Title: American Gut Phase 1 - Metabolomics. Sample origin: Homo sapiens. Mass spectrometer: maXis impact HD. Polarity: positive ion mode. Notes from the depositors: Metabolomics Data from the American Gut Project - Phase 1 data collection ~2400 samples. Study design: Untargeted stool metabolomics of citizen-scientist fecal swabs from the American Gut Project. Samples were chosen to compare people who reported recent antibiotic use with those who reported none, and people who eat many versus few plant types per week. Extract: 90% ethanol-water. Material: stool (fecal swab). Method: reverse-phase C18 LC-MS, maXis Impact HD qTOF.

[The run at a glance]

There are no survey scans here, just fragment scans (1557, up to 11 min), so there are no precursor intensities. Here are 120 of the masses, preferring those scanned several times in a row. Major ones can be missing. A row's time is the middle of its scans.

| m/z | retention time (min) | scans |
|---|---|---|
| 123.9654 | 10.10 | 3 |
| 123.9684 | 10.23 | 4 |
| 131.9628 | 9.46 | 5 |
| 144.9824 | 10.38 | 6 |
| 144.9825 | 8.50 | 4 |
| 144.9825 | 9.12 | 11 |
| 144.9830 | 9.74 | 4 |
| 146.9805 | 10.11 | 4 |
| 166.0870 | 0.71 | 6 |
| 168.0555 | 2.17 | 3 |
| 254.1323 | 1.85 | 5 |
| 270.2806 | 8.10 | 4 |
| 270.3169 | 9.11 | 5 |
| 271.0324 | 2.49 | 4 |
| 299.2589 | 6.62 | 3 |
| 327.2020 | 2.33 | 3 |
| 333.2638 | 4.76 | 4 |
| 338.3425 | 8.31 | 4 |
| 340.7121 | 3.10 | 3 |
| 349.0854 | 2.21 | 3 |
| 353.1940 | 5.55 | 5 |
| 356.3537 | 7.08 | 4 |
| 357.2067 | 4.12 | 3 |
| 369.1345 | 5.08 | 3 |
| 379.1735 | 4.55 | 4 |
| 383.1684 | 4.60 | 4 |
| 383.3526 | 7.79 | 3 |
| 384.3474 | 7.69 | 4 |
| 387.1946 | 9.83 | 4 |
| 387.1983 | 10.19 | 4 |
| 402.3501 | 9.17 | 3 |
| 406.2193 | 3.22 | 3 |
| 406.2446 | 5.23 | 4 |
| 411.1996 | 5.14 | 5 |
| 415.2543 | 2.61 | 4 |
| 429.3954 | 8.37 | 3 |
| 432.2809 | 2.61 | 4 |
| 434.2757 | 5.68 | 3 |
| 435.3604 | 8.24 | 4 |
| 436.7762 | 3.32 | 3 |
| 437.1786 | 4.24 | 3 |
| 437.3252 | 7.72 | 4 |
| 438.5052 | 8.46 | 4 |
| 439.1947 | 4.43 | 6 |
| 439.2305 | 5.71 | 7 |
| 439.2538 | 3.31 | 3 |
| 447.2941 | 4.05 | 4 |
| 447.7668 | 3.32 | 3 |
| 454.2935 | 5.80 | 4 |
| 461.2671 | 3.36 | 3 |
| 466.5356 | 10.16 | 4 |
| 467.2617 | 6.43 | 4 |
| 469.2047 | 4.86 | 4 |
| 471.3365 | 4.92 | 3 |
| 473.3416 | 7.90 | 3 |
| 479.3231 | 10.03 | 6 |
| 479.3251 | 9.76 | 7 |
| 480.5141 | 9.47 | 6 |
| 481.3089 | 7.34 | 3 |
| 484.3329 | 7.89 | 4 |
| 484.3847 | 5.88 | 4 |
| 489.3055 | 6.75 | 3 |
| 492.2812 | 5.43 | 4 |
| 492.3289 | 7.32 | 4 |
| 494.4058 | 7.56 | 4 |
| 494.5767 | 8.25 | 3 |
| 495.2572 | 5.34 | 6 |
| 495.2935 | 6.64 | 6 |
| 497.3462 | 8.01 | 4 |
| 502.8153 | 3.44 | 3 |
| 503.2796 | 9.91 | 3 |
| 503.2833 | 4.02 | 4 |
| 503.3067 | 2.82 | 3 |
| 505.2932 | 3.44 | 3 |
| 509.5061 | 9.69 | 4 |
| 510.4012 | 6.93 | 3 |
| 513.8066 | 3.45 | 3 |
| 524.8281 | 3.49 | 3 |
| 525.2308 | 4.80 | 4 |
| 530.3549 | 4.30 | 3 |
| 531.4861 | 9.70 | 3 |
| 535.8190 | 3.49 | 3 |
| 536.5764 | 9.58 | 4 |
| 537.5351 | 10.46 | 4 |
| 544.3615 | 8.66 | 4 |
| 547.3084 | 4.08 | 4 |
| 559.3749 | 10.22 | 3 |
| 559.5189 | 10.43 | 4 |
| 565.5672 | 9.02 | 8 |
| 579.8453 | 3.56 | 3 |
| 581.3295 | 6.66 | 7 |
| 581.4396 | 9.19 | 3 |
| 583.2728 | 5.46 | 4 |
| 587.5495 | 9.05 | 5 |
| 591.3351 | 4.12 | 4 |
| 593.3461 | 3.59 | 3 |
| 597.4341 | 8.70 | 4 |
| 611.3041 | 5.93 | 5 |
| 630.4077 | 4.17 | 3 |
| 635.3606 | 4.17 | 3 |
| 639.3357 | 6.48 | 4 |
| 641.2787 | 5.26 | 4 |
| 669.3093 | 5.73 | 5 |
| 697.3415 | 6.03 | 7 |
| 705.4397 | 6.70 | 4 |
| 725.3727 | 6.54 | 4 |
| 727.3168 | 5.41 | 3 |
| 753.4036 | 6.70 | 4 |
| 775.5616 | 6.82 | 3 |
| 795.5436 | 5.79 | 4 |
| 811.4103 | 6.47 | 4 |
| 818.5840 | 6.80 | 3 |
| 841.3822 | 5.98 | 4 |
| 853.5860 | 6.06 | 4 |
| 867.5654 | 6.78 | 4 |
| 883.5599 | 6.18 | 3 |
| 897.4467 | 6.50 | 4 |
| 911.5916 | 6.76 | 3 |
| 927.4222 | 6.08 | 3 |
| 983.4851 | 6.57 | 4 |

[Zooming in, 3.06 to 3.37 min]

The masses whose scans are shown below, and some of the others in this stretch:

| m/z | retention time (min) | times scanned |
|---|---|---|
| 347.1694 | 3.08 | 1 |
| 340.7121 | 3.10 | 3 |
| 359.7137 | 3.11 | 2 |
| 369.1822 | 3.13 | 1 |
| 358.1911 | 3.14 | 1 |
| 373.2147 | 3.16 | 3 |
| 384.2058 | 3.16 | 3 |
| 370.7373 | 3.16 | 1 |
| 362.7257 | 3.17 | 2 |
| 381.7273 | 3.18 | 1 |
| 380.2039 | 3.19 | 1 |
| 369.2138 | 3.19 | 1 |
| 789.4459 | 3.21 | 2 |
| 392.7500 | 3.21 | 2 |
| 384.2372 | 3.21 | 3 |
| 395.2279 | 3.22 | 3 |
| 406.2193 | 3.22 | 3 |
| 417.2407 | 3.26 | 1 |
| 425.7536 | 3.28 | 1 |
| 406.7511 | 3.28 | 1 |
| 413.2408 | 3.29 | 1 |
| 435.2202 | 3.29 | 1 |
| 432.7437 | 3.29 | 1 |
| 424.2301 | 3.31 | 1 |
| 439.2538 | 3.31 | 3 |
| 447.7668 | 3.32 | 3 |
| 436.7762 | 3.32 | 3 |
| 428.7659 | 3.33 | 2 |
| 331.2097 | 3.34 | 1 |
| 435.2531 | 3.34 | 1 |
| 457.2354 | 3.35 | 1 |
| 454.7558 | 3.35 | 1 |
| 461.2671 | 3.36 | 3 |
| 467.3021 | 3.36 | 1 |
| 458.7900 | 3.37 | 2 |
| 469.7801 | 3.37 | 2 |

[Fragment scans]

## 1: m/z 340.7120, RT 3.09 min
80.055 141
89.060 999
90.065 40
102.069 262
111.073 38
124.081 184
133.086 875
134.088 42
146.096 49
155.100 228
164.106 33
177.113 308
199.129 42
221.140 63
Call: Fragments with one fitting formula: 89.060 C4H9O2+. Possible markers: 89.060 (polyethylene glycol unit). Formula: undetermined. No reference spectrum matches.

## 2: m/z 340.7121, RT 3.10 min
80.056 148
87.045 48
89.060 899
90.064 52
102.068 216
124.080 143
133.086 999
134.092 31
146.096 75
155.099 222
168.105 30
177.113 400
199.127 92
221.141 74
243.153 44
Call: Fragments with one fitting formula: 89.060 C4H9O2+. Possible markers: 89.060 (polyethylene glycol unit). Formula: undetermined. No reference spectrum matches.

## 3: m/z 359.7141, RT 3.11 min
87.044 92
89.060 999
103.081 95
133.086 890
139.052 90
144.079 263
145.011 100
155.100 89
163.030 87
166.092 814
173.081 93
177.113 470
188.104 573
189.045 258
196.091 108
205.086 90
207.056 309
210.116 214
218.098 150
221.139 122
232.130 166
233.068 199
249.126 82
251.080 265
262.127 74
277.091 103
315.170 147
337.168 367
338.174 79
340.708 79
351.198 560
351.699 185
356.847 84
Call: Fragments with one fitting formula: 89.060 C4H9O2+, 87.044 C4H7O2+. Possible markers: 89.060 (polyethylene glycol unit). Formula: undetermined. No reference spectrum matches.

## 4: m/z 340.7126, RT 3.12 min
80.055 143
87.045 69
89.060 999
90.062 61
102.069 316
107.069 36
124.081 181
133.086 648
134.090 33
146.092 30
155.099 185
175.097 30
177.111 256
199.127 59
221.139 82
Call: Fragments with one fitting formula: 89.060 C4H9O2+, 87.045 C4H7O2+. Possible markers: 89.060 (polyethylene glycol unit). Formula: undetermined. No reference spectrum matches.

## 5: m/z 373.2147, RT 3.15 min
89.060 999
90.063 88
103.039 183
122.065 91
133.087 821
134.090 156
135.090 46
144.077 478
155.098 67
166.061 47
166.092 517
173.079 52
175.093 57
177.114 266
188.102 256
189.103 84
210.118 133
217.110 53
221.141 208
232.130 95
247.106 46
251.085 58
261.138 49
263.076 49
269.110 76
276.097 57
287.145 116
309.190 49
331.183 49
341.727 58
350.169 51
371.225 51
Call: Reads as magnesium adduct ion (MgC11H33N4O8+). (p = 0.58)

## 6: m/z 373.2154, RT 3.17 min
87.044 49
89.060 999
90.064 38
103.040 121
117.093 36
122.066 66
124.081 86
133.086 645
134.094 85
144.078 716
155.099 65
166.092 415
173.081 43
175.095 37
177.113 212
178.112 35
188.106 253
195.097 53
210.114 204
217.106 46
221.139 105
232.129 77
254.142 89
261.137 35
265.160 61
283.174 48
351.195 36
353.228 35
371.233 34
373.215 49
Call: Reads as magnesium adduct ion (MgC11H33N4O8+). (p = 0.58)

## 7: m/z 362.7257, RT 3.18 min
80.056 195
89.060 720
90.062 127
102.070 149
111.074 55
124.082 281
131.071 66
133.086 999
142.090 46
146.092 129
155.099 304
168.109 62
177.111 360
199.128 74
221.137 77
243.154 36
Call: Fragments with one fitting formula: 146.092 C5H12N3O2+, 131.071 C6H11O3+, 89.060 C4H9O2+. Possible markers: 89.060 (polyethylene glycol unit). Formula: undetermined. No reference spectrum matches.

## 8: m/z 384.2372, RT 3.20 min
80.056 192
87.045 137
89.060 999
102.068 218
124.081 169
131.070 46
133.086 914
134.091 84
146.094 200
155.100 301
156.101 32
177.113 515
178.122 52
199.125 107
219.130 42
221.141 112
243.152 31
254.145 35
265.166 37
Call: Fragments with one fitting formula: 89.060 C4H9O2+. Possible markers: 89.060 (polyethylene glycol unit). Formula candidates: C20H34NO6+, score 0.43. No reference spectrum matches.

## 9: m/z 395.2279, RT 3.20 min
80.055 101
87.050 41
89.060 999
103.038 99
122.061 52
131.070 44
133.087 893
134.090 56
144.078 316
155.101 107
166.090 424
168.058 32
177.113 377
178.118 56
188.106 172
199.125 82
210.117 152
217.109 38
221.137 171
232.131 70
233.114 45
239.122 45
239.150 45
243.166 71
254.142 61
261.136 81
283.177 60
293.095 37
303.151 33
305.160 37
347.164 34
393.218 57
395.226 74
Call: Fragments with one fitting formula: 103.038 C4H7O3+, 89.060 C4H9O2+. Possible markers: 89.060 (polyethylene glycol unit). Formula: undetermined. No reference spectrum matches.

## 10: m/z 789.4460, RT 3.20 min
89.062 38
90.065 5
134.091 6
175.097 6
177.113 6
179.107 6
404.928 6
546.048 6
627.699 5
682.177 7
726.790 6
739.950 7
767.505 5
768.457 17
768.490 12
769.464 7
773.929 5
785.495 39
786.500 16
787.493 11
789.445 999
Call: The ion is C34H70NaO18+. This ion alone may not settle the call.

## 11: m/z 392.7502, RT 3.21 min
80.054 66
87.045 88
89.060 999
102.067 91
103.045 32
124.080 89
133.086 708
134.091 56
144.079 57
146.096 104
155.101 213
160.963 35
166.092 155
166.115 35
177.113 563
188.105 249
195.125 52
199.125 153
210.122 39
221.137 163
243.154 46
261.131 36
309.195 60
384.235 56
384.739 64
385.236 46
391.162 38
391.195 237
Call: Fragments with one fitting formula: 146.096 C10H12N+, 89.060 C4H9O2+. Possible markers: 89.060 (polyethylene glycol unit). Formula: undetermined. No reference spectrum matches.

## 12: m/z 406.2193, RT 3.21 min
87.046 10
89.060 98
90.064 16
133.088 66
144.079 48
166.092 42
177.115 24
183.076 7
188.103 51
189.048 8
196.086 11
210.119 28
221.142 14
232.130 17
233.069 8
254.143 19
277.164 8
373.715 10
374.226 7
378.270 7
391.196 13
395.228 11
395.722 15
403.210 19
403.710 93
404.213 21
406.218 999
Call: Reads as magnesium adduct ion (MgC16H35N4O4Cl+). (p = 0.51)

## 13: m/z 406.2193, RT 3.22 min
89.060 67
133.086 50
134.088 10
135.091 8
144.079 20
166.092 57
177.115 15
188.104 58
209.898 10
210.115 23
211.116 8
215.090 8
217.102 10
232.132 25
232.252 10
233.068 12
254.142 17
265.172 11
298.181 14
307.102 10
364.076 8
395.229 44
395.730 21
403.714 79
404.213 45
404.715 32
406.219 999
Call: Reads as magnesium adduct ion (MgC16H35N4O4Cl+). (p = 0.51)

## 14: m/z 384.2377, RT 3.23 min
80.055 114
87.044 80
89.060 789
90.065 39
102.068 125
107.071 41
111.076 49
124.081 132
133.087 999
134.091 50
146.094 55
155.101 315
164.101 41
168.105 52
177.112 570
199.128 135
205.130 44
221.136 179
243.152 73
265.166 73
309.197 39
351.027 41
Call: Fragments with one fitting formula: 89.060 C4H9O2+, 87.044 C4H7O2+. Possible markers: 89.060 (polyethylene glycol unit). Formula: undetermined. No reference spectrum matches.

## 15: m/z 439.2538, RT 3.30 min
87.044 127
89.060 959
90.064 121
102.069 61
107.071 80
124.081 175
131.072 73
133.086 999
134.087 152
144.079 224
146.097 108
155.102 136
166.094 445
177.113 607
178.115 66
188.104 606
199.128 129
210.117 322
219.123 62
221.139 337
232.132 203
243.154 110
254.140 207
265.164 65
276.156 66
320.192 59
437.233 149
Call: Fragments with one fitting formula: 107.071 C4H11O3+, 89.060 C4H9O2+, 87.044 C4H7O2+. Possible markers: 89.060 (polyethylene glycol unit). Formula: undetermined. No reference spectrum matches.

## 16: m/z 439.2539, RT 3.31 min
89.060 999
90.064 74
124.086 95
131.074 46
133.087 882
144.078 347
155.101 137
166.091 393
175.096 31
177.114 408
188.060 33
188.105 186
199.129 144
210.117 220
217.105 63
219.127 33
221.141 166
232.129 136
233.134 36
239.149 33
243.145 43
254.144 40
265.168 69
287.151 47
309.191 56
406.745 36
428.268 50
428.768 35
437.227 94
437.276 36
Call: Tentative composition C20H39O10+. This ion alone may not settle the call.

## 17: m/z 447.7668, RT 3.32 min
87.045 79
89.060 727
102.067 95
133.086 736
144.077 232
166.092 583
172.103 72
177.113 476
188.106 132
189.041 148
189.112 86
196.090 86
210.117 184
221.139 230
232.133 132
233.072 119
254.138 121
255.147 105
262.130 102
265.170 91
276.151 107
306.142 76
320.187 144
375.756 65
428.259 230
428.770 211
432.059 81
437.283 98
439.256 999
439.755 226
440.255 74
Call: Fragments with one fitting formula: 89.060 C4H9O2+, 87.045 C4H7O2+. Possible markers: 89.060 (polyethylene glycol unit). Formula: undetermined. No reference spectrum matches.

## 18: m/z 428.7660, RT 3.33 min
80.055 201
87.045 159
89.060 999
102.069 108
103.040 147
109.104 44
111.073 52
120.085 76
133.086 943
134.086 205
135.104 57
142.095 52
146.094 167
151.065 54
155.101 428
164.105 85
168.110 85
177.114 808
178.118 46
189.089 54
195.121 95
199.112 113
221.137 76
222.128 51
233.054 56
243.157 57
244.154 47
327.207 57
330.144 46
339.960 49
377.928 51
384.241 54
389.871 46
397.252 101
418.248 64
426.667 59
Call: Fragments with one fitting formula: 89.060 C4H9O2+, 87.045 C4H7O2+. Possible markers: 89.060 (polyethylene glycol unit). Formula: undetermined. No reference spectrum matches.

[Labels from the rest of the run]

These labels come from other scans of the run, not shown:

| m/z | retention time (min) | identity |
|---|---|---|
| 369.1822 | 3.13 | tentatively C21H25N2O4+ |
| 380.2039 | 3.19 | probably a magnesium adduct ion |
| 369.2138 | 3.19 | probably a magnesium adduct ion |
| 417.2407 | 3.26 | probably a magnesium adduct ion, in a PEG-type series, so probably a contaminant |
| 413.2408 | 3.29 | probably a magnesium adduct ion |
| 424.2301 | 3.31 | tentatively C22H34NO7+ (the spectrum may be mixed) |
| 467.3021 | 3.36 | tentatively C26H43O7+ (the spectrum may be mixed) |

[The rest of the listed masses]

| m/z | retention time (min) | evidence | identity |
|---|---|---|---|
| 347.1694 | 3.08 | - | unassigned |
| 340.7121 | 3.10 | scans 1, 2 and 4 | unassigned |
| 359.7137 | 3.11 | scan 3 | unassigned |
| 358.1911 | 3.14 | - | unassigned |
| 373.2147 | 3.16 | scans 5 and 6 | probably a magnesium adduct ion, in a PEG-type series, so probably a contaminant |
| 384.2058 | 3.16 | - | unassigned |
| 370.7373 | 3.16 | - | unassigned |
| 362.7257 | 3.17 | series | probably an ethoxylated polymer, in a series 44.026 Da apart in neutral mass |
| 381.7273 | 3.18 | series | probably an ethoxylated polymer, in a series 44.026 Da apart in neutral mass |
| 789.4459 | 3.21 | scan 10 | probably C34H70NaO18+ |
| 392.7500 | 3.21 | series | probably an ethoxylated polymer, in a series 44.026 Da apart in neutral mass |
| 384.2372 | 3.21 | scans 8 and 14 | unassigned |
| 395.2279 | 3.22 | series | probably an ethoxylated polymer, in a series 44.026 Da apart in neutral mass |
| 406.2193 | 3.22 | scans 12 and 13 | probably a magnesium adduct ion |
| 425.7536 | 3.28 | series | probably an ethoxylated polymer, in a series 44.026 Da apart in neutral mass |
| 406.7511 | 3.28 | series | probably an ethoxylated polymer, in a series 44.026 Da apart in neutral mass |
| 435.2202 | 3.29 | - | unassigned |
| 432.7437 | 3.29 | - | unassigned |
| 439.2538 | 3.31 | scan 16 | tentatively C20H39O10+, in a PEG-type series, so probably a contaminant |
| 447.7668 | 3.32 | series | probably an ethoxylated polymer, in a series 44.026 Da apart in neutral mass |
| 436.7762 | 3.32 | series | probably an ethoxylated polymer, in a series 44.026 Da apart in neutral mass |
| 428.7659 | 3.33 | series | probably an ethoxylated polymer, in a series 44.026 Da apart in neutral mass |
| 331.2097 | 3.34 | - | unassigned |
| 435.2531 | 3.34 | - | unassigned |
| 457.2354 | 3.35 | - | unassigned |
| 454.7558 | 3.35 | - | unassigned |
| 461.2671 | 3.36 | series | probably an ethoxylated polymer, in a series 44.026 Da apart in neutral mass |
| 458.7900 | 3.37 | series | probably an ethoxylated polymer, in a series 44.026 Da apart in neutral mass |
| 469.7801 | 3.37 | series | probably an ethoxylated polymer, in a series 44.026 Da apart in neutral mass |